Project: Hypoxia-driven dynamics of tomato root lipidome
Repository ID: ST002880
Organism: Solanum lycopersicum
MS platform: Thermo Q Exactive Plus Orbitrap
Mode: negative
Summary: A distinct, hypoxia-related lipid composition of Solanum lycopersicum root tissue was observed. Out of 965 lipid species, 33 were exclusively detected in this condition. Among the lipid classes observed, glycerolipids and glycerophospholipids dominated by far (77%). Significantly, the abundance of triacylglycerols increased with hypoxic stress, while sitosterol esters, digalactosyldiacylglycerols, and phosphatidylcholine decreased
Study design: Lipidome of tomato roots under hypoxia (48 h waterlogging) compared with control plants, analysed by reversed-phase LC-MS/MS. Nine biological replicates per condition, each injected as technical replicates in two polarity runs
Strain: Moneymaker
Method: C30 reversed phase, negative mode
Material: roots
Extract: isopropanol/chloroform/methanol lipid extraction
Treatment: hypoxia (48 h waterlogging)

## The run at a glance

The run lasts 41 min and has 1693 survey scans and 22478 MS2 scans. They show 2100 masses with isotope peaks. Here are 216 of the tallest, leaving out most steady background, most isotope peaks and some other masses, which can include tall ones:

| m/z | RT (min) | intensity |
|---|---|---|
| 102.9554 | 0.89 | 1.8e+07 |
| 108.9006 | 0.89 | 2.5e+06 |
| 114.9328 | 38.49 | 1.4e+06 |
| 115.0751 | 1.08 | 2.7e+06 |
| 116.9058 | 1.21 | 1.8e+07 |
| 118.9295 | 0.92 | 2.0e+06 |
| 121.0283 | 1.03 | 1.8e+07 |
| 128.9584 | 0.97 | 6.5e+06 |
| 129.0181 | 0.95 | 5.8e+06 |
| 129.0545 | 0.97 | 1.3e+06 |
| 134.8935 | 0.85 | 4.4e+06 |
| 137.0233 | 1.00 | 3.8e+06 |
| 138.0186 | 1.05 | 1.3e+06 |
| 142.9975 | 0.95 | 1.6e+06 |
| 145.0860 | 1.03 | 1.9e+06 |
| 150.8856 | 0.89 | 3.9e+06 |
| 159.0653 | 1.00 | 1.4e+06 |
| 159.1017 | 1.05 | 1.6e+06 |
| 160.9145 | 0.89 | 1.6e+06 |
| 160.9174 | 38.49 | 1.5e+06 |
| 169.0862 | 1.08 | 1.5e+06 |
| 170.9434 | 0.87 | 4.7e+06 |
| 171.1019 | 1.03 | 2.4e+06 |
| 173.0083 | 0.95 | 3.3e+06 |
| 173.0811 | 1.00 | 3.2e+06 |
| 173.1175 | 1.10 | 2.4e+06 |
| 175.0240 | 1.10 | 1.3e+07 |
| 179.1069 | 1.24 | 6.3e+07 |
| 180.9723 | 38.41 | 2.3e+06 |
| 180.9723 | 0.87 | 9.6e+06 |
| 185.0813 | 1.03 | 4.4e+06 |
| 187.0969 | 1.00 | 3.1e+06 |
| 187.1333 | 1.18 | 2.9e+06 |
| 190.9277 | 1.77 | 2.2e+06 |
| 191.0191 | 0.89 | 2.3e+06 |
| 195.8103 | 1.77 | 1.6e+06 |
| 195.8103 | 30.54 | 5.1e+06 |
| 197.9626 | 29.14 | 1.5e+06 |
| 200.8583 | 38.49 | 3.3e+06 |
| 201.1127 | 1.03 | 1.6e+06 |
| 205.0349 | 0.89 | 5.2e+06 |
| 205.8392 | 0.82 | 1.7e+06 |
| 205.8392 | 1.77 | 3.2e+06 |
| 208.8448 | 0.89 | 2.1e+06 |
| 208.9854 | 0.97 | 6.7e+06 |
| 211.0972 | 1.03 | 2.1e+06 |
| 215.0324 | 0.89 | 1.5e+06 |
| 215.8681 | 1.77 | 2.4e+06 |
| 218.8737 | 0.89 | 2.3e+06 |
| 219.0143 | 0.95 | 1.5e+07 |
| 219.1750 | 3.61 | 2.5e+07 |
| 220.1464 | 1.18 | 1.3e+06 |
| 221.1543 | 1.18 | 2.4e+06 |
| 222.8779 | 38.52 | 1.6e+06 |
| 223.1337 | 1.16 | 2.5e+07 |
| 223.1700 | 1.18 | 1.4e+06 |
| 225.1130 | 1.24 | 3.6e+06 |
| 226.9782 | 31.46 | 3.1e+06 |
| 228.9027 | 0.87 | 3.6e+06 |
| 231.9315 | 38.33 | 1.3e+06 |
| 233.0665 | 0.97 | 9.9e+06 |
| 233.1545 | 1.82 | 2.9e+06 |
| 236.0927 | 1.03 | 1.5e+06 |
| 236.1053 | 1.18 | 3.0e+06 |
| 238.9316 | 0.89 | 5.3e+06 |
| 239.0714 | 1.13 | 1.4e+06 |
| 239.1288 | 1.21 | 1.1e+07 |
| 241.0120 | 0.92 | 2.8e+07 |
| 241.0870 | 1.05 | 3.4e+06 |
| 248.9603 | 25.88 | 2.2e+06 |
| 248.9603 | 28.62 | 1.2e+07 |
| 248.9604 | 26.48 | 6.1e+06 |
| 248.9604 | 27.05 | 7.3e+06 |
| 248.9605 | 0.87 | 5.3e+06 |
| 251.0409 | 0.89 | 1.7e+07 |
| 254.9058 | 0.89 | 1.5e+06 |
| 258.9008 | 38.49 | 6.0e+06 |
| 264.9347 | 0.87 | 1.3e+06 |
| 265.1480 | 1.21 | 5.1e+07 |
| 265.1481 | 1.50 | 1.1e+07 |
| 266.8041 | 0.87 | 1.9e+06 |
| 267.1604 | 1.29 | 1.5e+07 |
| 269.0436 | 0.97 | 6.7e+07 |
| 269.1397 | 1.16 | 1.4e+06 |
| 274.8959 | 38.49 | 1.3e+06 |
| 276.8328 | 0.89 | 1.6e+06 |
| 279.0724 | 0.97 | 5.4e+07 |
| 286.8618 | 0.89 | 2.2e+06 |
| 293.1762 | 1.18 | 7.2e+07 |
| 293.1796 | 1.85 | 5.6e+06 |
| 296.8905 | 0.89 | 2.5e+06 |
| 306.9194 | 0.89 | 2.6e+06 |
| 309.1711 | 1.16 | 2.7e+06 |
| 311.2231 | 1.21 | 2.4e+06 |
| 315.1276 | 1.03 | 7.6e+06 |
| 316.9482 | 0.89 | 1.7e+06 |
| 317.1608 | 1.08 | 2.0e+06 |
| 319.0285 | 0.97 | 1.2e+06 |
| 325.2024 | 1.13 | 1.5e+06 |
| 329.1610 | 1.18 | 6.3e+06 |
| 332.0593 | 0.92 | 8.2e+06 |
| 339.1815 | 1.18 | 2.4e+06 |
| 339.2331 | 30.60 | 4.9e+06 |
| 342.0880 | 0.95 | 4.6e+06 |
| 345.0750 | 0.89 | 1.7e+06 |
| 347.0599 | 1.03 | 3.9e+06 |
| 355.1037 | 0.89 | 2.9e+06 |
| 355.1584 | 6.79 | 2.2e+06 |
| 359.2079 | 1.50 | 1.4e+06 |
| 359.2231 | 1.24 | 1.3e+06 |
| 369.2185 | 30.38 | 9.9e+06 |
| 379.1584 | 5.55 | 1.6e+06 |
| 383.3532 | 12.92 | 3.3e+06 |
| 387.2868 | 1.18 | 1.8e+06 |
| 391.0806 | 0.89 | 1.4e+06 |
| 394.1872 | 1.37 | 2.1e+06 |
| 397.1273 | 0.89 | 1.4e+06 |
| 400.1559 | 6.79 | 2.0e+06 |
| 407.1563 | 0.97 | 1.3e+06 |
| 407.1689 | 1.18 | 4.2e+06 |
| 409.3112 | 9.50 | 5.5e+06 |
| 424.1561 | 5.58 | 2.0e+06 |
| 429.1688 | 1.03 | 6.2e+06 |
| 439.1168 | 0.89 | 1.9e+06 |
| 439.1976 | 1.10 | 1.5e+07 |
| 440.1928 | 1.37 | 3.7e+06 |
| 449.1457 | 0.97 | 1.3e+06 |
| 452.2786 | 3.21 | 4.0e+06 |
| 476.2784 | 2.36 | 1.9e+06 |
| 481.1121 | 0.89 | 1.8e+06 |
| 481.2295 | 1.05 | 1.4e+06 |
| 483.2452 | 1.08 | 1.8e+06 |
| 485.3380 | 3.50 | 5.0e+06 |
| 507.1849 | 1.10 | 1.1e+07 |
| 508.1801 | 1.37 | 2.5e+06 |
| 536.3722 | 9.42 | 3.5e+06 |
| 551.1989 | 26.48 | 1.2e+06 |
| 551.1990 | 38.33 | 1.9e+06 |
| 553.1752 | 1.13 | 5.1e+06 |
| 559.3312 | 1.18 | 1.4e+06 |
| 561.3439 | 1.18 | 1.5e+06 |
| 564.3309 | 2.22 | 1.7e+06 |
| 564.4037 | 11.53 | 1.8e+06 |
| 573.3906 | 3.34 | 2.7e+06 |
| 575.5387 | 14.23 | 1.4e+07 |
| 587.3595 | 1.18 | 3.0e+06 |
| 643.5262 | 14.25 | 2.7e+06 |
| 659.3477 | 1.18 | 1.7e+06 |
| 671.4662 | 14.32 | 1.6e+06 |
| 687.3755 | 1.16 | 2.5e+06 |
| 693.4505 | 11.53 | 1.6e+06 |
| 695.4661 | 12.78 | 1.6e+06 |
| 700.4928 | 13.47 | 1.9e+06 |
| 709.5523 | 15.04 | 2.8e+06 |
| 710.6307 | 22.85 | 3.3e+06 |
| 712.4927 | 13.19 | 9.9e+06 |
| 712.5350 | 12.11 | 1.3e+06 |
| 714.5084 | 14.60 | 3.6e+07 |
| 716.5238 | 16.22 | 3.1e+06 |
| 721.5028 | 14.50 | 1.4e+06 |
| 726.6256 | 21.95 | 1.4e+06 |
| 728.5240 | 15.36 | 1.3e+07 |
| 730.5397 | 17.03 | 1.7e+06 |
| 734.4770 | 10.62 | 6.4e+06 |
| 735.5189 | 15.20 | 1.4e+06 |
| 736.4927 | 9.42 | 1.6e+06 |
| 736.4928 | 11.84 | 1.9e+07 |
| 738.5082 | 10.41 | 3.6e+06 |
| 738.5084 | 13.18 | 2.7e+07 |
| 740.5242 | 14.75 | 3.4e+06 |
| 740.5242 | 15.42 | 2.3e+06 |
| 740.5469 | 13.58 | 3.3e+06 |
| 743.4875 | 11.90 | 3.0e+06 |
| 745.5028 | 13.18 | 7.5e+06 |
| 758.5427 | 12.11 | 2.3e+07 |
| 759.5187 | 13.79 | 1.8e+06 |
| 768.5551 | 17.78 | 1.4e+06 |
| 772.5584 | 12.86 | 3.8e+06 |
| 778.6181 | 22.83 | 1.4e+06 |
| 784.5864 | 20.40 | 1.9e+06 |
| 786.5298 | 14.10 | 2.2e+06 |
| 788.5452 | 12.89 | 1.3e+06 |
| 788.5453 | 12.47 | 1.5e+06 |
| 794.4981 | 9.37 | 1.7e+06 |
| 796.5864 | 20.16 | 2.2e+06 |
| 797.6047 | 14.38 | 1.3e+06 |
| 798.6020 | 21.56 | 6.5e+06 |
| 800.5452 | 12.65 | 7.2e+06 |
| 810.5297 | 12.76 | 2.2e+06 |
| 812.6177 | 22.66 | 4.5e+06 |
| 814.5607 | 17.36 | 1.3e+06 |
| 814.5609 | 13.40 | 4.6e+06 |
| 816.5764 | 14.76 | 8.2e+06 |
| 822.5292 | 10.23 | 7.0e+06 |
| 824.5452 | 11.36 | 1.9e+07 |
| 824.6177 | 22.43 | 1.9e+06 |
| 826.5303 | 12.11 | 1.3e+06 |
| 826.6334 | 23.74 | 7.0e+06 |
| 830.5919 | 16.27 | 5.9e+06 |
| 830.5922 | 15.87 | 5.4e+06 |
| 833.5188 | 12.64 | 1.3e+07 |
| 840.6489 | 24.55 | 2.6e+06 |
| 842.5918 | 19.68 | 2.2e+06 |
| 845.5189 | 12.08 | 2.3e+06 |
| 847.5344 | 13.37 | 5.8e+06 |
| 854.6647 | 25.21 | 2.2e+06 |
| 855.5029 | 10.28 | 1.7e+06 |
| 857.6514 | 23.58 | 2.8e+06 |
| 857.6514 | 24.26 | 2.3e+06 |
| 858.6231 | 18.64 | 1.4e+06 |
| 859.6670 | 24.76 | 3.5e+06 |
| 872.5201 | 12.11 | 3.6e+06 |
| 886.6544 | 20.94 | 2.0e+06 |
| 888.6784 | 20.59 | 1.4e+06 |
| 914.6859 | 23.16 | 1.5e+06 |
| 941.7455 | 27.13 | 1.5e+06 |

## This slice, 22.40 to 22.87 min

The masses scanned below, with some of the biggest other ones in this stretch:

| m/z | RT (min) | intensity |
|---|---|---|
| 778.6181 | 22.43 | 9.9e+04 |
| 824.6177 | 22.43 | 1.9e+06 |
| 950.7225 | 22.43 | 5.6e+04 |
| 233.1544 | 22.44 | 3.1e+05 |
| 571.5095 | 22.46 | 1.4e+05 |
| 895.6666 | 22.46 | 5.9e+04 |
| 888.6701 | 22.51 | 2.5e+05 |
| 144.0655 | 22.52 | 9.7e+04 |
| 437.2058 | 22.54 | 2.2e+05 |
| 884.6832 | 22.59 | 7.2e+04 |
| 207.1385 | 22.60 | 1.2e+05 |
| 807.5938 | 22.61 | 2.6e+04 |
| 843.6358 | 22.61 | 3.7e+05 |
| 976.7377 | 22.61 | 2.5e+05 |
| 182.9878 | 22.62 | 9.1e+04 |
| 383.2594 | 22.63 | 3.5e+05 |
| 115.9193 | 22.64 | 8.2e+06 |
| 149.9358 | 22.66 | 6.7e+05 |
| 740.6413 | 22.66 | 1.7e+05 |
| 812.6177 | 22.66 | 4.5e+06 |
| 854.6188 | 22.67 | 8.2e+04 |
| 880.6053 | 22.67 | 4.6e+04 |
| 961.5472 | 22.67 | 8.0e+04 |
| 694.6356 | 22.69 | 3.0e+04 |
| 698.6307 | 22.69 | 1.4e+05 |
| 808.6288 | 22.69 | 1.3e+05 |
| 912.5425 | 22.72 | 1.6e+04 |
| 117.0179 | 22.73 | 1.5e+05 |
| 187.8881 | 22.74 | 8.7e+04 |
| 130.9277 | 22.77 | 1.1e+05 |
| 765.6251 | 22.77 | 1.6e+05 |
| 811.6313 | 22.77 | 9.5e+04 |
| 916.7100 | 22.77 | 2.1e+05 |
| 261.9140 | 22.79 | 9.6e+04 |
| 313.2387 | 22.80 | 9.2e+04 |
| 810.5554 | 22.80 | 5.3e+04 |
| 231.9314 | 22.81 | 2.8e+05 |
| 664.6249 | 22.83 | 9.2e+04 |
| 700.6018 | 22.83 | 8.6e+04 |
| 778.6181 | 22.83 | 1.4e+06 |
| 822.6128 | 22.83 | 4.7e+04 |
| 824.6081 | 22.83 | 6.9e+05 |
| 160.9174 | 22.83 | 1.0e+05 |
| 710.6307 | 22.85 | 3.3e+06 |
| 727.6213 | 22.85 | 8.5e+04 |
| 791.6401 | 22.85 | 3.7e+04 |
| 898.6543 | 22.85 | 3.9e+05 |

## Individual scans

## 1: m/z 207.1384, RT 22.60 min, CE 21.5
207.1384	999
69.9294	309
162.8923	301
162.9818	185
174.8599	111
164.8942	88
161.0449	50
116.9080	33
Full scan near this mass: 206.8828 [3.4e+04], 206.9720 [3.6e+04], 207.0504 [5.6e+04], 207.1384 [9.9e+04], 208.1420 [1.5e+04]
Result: Reads as inorganic or metal-containing ion. Estimated probability 0.80. The spectrum may be mixed.

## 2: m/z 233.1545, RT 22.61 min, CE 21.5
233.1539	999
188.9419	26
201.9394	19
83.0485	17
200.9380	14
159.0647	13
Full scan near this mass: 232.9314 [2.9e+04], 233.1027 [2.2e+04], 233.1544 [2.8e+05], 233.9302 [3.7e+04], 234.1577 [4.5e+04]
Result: Reads as inorganic or metal-containing ion. This scan alone may not settle the call. Estimated probability 0.78.

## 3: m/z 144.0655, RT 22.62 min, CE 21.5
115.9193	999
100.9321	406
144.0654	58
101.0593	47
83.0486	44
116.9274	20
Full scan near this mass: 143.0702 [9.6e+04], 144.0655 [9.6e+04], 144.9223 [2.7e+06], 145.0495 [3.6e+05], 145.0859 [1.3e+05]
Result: Reads as inorganic or metal-containing ion. Estimated probability 0.80.

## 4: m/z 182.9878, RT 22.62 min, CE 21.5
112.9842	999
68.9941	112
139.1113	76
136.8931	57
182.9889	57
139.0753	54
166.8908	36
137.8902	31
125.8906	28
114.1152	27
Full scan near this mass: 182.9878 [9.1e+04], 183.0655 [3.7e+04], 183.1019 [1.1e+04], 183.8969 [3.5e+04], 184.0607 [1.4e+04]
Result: Reads as inorganic or metal-containing ion. Estimated probability 0.80.

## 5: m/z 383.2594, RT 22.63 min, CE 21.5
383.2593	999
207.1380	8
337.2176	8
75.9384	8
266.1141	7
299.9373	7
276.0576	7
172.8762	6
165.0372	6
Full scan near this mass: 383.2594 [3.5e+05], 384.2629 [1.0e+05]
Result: Tentative composition C25H35O3-.

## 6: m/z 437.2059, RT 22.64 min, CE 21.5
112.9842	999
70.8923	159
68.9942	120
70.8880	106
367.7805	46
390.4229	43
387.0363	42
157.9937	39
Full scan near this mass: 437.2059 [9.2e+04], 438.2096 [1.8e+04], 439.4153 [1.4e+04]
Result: Tentative composition C23H30N2NaO5-. This ion alone may not settle the call.

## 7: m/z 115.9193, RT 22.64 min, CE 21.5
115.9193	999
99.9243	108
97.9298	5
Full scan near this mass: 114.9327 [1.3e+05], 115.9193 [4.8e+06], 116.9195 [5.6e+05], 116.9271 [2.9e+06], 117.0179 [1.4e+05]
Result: Reads as inorganic or metal-containing ion. This scan alone may not settle the call. Estimated probability 0.78.

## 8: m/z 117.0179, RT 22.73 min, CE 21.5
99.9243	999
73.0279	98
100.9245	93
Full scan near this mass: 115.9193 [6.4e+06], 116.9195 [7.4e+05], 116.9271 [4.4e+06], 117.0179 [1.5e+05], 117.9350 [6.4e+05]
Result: Reads as inorganic or metal-containing ion. Estimated probability 0.80. The spectrum may be mixed.

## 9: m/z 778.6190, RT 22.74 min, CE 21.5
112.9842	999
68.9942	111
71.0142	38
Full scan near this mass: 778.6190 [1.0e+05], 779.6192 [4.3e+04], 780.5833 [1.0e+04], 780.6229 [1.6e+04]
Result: Tentative composition C44H85NNaO8-. This ion alone may not settle the call.

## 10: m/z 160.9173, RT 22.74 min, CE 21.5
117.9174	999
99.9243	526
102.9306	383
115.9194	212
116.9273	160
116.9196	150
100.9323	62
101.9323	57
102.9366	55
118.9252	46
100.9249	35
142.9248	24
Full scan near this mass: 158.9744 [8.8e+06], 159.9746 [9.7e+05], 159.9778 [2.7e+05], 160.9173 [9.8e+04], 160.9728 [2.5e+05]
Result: Reads as inorganic or metal-containing ion. Estimated probability 0.80. The spectrum may be mixed.

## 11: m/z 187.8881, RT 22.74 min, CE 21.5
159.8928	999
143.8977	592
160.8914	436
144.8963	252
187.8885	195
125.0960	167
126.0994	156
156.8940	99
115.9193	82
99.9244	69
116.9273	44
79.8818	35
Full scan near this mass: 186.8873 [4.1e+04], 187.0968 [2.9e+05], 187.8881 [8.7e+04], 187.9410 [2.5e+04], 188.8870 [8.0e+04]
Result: Reads as inorganic or metal-containing ion. Estimated probability 0.80.

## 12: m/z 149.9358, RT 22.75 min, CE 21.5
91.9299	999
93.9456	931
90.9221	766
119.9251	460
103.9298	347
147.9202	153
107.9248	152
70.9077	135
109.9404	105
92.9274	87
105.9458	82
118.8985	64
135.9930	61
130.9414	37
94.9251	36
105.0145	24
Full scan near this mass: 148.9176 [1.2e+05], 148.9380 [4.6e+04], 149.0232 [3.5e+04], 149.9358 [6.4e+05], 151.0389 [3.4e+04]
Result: Reads as inorganic or metal-containing ion. Estimated probability 0.80.

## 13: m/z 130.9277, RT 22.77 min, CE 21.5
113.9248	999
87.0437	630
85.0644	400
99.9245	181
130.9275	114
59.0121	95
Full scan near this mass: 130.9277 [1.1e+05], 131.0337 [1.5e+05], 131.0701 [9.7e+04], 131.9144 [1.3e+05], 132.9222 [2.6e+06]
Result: Reads as inorganic or metal-containing ion. Estimated probability 0.80. The spectrum may be mixed.

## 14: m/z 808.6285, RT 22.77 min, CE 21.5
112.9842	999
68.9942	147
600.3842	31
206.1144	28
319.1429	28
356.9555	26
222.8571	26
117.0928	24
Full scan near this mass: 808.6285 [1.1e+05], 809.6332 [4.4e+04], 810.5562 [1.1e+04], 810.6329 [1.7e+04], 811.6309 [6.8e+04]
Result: Tentative composition C45H87NNaO9-. This ion alone may not settle the call.

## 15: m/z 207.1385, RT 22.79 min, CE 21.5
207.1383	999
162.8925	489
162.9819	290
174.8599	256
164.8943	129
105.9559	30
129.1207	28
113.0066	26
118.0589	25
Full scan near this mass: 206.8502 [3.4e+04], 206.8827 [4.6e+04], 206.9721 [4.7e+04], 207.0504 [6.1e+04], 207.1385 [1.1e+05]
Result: Reads as inorganic or metal-containing ion. Estimated probability 0.80. The spectrum may be mixed.

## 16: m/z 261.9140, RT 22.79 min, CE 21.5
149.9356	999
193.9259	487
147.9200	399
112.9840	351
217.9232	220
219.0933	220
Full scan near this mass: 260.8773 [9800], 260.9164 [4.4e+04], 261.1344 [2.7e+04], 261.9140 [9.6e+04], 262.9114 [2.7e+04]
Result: Reads as inorganic or metal-containing ion. Estimated probability 0.80.

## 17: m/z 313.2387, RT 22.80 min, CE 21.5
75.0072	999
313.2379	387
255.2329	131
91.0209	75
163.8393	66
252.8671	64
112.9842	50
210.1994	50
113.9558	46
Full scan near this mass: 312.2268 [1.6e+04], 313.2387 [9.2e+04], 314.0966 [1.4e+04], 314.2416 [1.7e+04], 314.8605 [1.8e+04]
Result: C18H33O4-; most likely C18H34O4 as [M-H]-. No structure assigned. Some main peaks are unassigned, so the spectrum may be mixed.

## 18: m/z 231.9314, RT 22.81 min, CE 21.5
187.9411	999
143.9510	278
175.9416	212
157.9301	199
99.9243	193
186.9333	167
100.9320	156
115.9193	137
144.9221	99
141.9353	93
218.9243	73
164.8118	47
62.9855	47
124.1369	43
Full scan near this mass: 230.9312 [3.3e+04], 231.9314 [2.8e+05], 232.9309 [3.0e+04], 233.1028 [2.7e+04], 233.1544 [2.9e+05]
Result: Reads as inorganic or metal-containing ion. Estimated probability 0.80.

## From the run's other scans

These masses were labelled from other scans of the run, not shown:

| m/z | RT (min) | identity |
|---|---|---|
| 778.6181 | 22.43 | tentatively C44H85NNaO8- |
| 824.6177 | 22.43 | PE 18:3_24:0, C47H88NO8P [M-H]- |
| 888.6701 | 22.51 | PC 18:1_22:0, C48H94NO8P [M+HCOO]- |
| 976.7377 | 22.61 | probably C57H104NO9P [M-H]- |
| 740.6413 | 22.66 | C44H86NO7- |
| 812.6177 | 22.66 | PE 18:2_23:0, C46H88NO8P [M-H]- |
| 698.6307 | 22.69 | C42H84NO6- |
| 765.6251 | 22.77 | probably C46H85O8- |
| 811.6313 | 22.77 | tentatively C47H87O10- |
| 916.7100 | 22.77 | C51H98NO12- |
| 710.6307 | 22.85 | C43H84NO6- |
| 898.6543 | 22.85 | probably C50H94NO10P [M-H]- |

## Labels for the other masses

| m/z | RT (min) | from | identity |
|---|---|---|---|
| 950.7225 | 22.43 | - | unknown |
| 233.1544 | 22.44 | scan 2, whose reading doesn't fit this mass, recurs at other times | unknown (perhaps background, or a peak's tail) |
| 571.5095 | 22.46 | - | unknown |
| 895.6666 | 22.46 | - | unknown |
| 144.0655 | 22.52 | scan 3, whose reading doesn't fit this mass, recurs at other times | unknown (perhaps background, or a peak's tail) |
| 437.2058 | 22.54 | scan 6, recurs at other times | tentatively C23H30N2NaO5- (perhaps background, or a peak's tail) |
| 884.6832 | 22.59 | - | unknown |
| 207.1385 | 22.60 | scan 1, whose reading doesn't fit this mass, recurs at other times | unknown (perhaps background, or a peak's tail) |
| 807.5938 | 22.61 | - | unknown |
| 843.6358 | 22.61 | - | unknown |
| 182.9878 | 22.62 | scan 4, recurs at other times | probably an inorganic or metal-containing ion (perhaps background, or a peak's tail) |
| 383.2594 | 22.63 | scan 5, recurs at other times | tentatively C25H35O3- (perhaps background, or a peak's tail) |
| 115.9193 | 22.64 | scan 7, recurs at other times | probably an inorganic or metal-containing ion (perhaps background, or a peak's tail) |
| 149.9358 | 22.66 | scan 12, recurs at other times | probably an inorganic or metal-containing ion (perhaps background, or a peak's tail) |
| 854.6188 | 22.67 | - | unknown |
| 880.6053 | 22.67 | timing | probably [M-H+HCOONa]- of the molecule that gives 812.6177 (PE 18:2_23:0) |
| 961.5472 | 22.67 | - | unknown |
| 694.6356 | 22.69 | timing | probably [M-H]- of the molecule that gives 740.6413 (C43H85NO5) |
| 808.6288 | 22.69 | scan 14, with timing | probably [M+HCOO+HCOONa]- of the molecule that gives 740.6413 (C43H85NO5) |
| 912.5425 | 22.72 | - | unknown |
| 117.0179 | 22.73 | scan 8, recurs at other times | probably an inorganic or metal-containing ion (perhaps background, or a peak's tail) |
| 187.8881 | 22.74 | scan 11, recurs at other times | probably an inorganic or metal-containing ion (perhaps background, or a peak's tail) |
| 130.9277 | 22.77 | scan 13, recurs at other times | probably an inorganic or metal-containing ion (perhaps background, or a peak's tail) |
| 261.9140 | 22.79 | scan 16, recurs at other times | probably an inorganic or metal-containing ion (perhaps background, or a peak's tail) |
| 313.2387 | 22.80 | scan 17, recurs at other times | probably C18H34O4 [M-H]- (the spectrum may be mixed) (perhaps background, or a peak's tail) |
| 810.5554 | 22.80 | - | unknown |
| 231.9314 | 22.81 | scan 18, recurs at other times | probably an inorganic or metal-containing ion (perhaps background, or a peak's tail) |
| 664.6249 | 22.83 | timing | probably [M-H]- of the molecule that gives 710.6307 (C42H83NO4) |
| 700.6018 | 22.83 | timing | probably [M+Cl]- of the molecule that gives 710.6307 (C42H83NO4) |
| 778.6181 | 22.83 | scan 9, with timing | probably [M+HCOO+HCOONa]- of the molecule that gives 710.6307 (C42H83NO4) |
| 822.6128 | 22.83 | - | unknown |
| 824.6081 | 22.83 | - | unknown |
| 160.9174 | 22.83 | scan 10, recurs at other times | probably an inorganic or metal-containing ion (perhaps background, or a peak's tail) |
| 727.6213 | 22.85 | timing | probably [M+NO3]- of the molecule that gives 710.6307 (C42H83NO4) |
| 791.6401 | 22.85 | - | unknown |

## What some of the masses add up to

- At 22.66 min, 2 masses probably come from one molecule, PE 18:2_23:0 (C46H88NO8P): 812.6177 [M-H]- and 880.6053 [M-H+HCOONa]-.
- At 22.66 min, 3 masses probably come from one molecule, C43H85NO5: 740.6413 [M+HCOO]-, 694.6356 [M-H]- and 808.6288 [M+HCOO+HCOONa]-.
- At 22.85 min, 5 masses probably come from one molecule, C42H83NO4: 710.6307 [M+HCOO]-, 664.6249 [M-H]-, 700.6018 [M+Cl]-, 727.6213 [M+NO3]- and 778.6181 [M+HCOO+HCOONa]-.